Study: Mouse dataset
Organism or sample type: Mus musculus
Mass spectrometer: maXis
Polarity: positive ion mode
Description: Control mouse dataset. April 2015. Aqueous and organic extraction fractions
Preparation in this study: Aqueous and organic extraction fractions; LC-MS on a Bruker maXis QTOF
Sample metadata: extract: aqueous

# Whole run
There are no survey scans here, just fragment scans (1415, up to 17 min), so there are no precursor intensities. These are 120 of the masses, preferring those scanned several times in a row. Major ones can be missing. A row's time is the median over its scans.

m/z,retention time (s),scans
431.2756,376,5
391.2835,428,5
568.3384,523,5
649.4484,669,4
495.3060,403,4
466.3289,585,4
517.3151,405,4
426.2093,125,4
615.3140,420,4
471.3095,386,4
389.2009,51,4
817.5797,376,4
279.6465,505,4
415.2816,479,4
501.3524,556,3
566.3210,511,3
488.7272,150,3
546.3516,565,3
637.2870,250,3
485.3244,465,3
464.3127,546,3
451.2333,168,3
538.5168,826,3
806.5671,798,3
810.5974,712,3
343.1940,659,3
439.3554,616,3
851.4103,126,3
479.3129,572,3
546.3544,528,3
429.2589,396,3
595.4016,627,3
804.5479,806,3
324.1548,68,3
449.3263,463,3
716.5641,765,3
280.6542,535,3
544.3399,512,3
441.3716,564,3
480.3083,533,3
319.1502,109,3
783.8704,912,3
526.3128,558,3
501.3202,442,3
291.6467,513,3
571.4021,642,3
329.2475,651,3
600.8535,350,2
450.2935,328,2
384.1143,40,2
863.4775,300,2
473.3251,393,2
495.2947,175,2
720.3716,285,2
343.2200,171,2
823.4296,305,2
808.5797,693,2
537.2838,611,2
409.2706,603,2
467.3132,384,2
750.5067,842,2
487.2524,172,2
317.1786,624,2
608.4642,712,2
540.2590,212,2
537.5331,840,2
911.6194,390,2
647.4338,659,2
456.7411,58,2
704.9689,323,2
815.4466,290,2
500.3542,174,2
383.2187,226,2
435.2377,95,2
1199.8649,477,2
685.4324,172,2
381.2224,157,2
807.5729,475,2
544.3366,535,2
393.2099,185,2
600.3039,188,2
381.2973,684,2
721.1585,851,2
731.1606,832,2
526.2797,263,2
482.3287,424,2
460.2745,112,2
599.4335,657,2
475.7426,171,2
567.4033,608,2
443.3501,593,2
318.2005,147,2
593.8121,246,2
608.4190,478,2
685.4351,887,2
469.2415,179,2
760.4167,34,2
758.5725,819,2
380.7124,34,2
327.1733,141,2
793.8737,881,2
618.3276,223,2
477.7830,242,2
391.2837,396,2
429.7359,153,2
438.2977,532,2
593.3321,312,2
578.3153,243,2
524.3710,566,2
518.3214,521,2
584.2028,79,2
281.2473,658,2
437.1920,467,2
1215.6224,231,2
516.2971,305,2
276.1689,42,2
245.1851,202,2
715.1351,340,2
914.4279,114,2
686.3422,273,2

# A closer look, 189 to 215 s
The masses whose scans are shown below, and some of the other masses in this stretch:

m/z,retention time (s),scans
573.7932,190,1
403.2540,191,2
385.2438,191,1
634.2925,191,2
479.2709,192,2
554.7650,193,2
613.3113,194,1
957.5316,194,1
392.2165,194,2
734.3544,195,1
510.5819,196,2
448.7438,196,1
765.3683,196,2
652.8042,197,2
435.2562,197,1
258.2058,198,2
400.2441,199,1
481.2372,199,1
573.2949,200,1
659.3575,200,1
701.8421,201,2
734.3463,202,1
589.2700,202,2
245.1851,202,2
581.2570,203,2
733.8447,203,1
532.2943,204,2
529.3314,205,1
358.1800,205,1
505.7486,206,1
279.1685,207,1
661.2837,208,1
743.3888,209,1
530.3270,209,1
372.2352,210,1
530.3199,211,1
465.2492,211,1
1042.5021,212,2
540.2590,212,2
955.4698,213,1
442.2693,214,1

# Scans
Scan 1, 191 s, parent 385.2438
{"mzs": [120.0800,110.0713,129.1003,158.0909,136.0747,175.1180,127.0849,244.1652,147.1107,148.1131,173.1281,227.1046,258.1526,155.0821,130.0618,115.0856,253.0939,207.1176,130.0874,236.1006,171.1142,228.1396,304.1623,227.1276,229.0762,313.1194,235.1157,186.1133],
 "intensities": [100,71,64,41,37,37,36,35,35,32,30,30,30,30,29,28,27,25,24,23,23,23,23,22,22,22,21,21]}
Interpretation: Composition C18H33N4O5+; not identified further. Another ion of the same compound would help confirm this. Confidence 0.97.
Assigned peaks: 110.0713: C5H8N3+; 115.0856: C5H11N2O+; 136.0747: C8H10NO+; 158.0909: C6H12N3O2+; 173.1281: C8H17N2O2+; 175.1180: C6H15N4O2+; 186.1133: C12H14N2+•; 227.1046: C15H15O2+; 227.1276: C12H19O4+ (loss of C6H14N4O); 244.1652: C11H22N3O3+ (loss of C7H11NO2); 253.0939: C12H15NO5+•; 304.1623: C16H22N3O3+

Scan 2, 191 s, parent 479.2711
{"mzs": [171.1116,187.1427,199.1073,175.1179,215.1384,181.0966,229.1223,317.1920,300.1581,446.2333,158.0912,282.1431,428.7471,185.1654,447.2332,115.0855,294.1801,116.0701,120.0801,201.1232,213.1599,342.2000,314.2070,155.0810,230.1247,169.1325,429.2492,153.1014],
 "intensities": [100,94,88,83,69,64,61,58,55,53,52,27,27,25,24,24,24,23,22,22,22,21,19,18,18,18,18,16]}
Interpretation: Fragments with one fitting formula: 158.0912 C6H12N3O2+, 116.0701 C5H10NO2+, 115.0855 C5H11N2O+. Formula: undetermined. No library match.

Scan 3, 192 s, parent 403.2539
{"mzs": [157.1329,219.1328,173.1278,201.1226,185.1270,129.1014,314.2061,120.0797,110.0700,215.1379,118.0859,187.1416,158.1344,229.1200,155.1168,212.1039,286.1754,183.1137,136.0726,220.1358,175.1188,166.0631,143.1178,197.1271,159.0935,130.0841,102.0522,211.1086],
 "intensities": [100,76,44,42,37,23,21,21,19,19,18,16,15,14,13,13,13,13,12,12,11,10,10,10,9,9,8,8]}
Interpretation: Ion C18H35N4O6+, likely [M+H]+ of C18H34N4O6; structure open. Confidence 0.95.
Assigned peaks: 110.0700: C5H8N3+; 118.0859: C5H12NO2+; 143.1178: C7H15N2O+; 155.1168: C8H15N2O+; 157.1329: C8H17N2O+; 173.1278: C8H17N2O2+; 175.1188: C6H15N4O2+; 185.1270: C9H17N2O2+; 197.1271: C10H17N2O2+; 201.1226: C9H17N2O3+; 215.1379: C10H19N2O3+ (loss of C8H16N2O3); 219.1328: C9H19N2O4+ (loss of C9H16N2O2); 229.1200: C15H17O2+; 286.1754: C13H24N3O4+ (loss of C5H11NO2); 314.2061: C15H28N3O4+ (loss of C3H7NO2)
Chance of each structure for C18H34N4O6 [M+H]+: CC(C)CC(NC(=O)C(C)N)C(=O)NC(C(=O)NC(C(=O)O)C(C)C)C(C)O (in silico): 0.08; CCC(C)C(NC(=O)C(C)N)C(=O)NC(C(=O)NC(C(=O)O)C(C)C)C(C)O (in silico): 0.04; not listed: 0.88

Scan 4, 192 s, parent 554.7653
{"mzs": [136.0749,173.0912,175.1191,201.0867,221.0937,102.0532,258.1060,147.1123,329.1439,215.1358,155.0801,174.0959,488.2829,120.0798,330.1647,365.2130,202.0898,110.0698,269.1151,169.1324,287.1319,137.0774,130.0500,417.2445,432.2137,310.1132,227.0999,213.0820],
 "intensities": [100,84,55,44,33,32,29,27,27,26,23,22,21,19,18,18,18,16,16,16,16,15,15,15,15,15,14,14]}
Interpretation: Fragments with one fitting formula: 130.0500 C5H8NO3+. Formula: undetermined. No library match.

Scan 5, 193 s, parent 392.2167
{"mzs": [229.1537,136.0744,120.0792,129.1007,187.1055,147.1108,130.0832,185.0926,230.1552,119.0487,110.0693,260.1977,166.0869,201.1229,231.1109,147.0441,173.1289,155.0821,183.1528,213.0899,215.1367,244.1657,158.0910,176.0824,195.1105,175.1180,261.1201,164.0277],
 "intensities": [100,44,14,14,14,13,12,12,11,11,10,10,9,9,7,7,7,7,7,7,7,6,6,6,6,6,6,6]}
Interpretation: Ion C20H30N3O5+, likely [M+H]+ of C20H29N3O5; structure open. Confidence 0.85.
Assigned peaks: 119.0487: C8H7O+; 136.0744: C8H10NO+; 147.0441: C9H7O2+; 158.0910: C6H12N3O2+; 173.1289: C8H17N2O2+; 201.1229: C9H17N2O3+ (loss of C11H13NO2); 213.0899: C14H13O2+ (loss of C6H17N3O3); 215.1367: C10H19N2O3+ (loss of C10H11NO2); 229.1537: C11H21N2O3+ (loss of C9H9NO2); 231.1109: C13H15N2O2+ (loss of C7H15NO3)
Chance of each structure for C20H29N3O5 [M+H]+: Tyr-Pro-Ile, CCC(C)C(NC(=O)C1CCCN1C(=O)C(N)Cc1ccc(O)cc1)C(=O)O: 0.34; Tyr-Pro-Leu, CC(C)CC(NC(=O)C1CCCN1C(=O)C(N)Cc1ccc(O)cc1)C(=O)O: 0.11; Tyr-Leu-Pro, CC(C)CC(NC(=O)C(N)Cc1ccc(O)cc1)C(=O)N1CCCC1C(=O)O: 0.06; Tyr-Ile-Pro, CCC(C)C(NC(=O)C(N)Cc1ccc(O)cc1)C(=O)N1CCCC1C(=O)O: 0.05; not listed: 0.44

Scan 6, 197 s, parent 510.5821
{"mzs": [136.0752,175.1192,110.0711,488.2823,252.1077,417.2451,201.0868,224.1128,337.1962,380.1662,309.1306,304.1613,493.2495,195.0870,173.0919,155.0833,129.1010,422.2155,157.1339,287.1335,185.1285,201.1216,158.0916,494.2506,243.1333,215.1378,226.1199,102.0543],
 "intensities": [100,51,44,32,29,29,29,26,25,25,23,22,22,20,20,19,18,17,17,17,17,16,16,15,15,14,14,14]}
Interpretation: Fragments with one fitting formula: 157.1339 C8H17N2O+, 102.0543 C4H8NO2+. Formula: undetermined. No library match.

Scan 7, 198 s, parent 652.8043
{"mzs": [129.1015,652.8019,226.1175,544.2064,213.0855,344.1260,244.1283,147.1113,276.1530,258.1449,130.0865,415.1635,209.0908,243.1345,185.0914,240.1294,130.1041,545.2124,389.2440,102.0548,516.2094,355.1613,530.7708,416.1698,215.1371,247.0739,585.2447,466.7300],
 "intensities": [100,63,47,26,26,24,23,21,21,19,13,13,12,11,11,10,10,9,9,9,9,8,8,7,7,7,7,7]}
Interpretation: Fragments with one fitting formula: 147.1113 C6H15N2O2+, 130.0865 C6H12NO2+, 102.0548 C4H8NO2+. Formula: undetermined. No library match.

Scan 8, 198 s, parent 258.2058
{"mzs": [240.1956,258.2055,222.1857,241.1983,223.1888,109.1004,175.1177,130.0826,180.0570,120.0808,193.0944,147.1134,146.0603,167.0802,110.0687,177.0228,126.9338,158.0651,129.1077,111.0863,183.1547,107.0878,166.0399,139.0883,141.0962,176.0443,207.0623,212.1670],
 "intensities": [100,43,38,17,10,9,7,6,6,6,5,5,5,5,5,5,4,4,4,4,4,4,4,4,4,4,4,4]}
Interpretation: Ion C14H28NO3+, likely [M+H]+ of C14H27NO3; structure open. Confidence 0.79.
Assigned peaks: 109.1004: C8H13+ (loss of C6H15NO3); 222.1857: C14H24NO+ (loss of 2 H2O); 240.1956: C14H26NO2+ (loss of H2O); 258.2055: precursor

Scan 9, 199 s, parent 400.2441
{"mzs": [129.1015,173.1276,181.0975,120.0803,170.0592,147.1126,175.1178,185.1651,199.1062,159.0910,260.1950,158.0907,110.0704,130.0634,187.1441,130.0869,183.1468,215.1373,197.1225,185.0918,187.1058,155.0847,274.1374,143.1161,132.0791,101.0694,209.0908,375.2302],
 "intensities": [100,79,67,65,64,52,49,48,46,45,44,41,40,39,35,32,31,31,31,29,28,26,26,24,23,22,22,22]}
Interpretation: Fragments with one fitting formula: 159.0910 C10H11N2+, 155.0847 C12H11+, 110.0704 C5H8N3+, 101.0694 C4H9N2O+. Often a marker: 159.0910 (tryptophan immonium), 110.0704 (histidine immonium); isomers are possible. Formula: undetermined. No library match.

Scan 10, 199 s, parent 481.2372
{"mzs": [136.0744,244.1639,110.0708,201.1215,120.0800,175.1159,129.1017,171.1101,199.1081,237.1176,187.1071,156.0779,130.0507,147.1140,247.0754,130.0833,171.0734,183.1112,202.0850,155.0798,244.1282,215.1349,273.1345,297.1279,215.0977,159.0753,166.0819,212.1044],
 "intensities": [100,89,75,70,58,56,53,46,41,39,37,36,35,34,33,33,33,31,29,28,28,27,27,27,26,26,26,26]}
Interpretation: Fragments with one fitting formula: 159.0753 C6H11N2O3+. Formula: undetermined. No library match.

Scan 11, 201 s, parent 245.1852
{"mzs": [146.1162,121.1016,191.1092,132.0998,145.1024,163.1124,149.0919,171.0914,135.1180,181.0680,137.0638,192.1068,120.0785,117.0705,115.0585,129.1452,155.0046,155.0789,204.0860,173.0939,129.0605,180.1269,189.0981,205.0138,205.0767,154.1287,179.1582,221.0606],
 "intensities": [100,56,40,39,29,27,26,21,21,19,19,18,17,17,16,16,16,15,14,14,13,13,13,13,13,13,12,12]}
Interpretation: Best ion formula, uncertain: C12H25N2O3+. A better scan would help confirm this. Some main peaks are unassigned, so the spectrum may be mixed.

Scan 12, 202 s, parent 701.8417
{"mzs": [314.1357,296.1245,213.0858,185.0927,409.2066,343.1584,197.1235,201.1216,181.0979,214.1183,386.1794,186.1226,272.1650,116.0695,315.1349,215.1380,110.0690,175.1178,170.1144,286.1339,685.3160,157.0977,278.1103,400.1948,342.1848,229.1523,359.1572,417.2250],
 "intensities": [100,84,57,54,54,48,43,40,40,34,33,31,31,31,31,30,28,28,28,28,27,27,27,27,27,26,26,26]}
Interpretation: Fragments with one fitting formula: 116.0695 C5H10NO2+. Formula: undetermined. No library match.

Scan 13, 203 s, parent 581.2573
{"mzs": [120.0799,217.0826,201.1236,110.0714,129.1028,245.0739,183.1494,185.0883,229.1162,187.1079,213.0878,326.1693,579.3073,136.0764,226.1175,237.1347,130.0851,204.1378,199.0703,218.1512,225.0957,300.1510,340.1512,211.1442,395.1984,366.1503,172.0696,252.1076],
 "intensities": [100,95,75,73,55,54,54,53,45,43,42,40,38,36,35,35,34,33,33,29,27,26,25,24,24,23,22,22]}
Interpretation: Formula: undetermined. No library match.

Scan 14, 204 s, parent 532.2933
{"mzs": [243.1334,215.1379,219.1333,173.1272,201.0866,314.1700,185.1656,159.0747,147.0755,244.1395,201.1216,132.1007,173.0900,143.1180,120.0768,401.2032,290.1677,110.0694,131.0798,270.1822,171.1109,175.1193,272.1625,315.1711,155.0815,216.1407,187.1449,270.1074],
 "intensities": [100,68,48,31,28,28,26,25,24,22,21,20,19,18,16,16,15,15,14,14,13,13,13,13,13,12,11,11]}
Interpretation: Ion C23H42N5O9+, likely [M+H]+ of C23H41N5O9; structure open. Confidence 0.96. Class: Carboxylic acids and derivatives.
Assigned peaks: 132.1007: C6H14NO2+; 143.1180: C7H15N2O+; 147.0755: C5H11N2O3+; 155.0815: C7H11N2O2+; 173.1272: C8H17N2O2+; 201.0866: C8H13N2O4+; 201.1216: C9H17N2O3+; 215.1379: C10H19N2O3+; 219.1333: C9H19N2O4+; 243.1334: C11H19N2O4+; 270.1074: C11H16N3O5+; 272.1625: C17H22NO2+; 314.1700: C14H24N3O5+
Chance of each structure for C23H41N5O9 [M+H]+: CCC(C)C(N)C(=O)NC(CCC(=O)O)C(=O)NC(C)C(=O)NC(CO)C(=O)NC(CC(C)C)C(=O)O (in silico): 0.08; CCC(C)C(N)C(=O)NC(CCC(=O)O)C(=O)NC(C)C(=O)NC(CO)C(=O)NC(C(=O)O)C(C)CC (in silico): 0.04; not listed: 0.88

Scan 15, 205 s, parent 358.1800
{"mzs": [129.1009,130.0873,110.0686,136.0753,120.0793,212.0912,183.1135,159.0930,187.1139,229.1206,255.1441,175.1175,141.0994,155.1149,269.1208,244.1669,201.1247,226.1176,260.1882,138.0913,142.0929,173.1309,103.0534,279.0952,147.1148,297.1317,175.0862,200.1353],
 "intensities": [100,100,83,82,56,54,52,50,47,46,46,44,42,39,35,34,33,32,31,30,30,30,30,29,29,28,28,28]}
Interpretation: Fragments with one fitting formula: 138.0913 C8H12NO+, 103.0534 C8H7+. Formula: undetermined. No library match.

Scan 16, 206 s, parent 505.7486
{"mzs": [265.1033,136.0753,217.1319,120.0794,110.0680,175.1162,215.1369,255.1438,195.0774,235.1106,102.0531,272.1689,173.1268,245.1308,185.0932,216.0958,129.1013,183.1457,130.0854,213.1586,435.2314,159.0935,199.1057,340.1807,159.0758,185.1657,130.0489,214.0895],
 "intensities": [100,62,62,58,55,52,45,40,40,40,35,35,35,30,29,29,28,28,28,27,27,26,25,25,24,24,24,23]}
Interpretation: Fragments with one fitting formula: 130.0489 C5H8NO3+. Formula: undetermined. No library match.

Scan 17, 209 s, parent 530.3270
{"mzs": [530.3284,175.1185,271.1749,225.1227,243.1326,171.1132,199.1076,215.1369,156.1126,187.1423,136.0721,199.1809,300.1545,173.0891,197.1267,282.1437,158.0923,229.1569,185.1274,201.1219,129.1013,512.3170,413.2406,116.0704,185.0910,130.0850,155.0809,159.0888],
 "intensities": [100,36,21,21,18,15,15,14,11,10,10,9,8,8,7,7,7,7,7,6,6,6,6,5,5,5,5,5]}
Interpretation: Best ion formula, uncertain: C23H44N7O7+. Confidence 0.72.
Assigned peaks: 116.0704: C5H10NO2+; 130.0850: C6H12NO2+; 155.0809: C7H11N2O2+; 156.1126: C7H14N3O+; 158.0923: C6H12N3O2+; 171.1132: C8H15N2O2+; 175.1185: C6H15N4O2+; 185.0910: C8H13N2O3+; 185.1274: C9H17N2O2+; 187.1423: C9H19N2O2+; 197.1267: C10H17N2O2+; 199.1076: C9H15N2O3+; 199.1809: C11H23N2O+; 201.1219: C9H17N2O3+; 225.1227: C11H17N2O3+; 229.1569: C16H21O+; 271.1749: C12H23N4O3+; 300.1545: C13H22N3O5+; 512.3170: C23H42N7O6+ (loss of H2O); 530.3284: precursor

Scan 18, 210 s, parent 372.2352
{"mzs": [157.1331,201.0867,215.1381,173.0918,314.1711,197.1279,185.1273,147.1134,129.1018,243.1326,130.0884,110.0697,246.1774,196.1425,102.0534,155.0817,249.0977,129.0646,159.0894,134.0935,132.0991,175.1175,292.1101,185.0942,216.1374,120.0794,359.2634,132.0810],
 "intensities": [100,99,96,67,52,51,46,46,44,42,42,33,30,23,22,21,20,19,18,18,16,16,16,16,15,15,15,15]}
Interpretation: Fragments with one fitting formula: 132.0810 C9H10N+, 129.0646 C5H9N2O2+. Formula: undetermined. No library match.

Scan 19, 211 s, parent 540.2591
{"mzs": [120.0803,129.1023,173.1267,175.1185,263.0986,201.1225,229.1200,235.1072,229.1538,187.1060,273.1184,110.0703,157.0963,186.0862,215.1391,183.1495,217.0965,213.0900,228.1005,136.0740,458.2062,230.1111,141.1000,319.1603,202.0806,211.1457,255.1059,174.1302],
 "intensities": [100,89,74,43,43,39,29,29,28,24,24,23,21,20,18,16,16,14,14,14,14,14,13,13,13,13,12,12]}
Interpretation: Fragments with one fitting formula: 110.0703 C5H8N3+. Often a marker: 110.0703 (histidine immonium); isomers are possible. Formula: undetermined. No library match.

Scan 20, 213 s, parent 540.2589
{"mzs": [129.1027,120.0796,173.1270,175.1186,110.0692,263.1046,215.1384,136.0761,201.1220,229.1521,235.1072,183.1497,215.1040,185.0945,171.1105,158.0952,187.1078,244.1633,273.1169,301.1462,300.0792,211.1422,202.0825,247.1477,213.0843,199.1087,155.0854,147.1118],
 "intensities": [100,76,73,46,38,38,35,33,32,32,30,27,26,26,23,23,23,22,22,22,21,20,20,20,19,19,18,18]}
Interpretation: Fragments with one fitting formula: 158.0952 C11H12N+, 155.0854 C12H11+, 147.1118 C6H15N2O2+, 136.0761 C8H10NO+. Often a marker: 136.0761 (tyrosine immonium); isomers are possible. Formula: undetermined. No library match.

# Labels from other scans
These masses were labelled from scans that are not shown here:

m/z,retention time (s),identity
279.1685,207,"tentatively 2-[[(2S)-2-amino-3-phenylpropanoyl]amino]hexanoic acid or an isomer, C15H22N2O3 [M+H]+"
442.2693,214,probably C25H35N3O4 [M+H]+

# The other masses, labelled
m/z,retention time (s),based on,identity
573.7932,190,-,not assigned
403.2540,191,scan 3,probably C18H34N4O6 [M+H]+
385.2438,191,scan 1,probably C18H33N4O5+
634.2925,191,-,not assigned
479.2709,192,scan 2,not assigned
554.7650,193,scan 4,not assigned
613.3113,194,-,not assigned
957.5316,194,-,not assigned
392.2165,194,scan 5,probably C20H29N3O5 [M+H]+
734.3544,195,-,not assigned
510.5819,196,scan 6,not assigned
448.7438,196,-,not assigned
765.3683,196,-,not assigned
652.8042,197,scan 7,not assigned
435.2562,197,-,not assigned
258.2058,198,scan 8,probably C14H27NO3 [M+H]+
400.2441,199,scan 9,not assigned
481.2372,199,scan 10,not assigned
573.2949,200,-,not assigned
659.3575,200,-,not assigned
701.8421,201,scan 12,not assigned
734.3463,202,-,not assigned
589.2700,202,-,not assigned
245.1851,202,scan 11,tentatively C12H25N2O3+ (the spectrum may be mixed)
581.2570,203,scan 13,not assigned
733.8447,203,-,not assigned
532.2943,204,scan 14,probably C23H41N5O9 [M+H]+
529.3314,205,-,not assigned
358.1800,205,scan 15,not assigned
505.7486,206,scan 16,not assigned
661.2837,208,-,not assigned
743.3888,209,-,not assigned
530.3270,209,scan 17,tentatively C23H44N7O7+
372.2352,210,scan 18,not assigned
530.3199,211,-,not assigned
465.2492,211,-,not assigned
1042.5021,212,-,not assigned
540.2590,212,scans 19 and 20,not assigned
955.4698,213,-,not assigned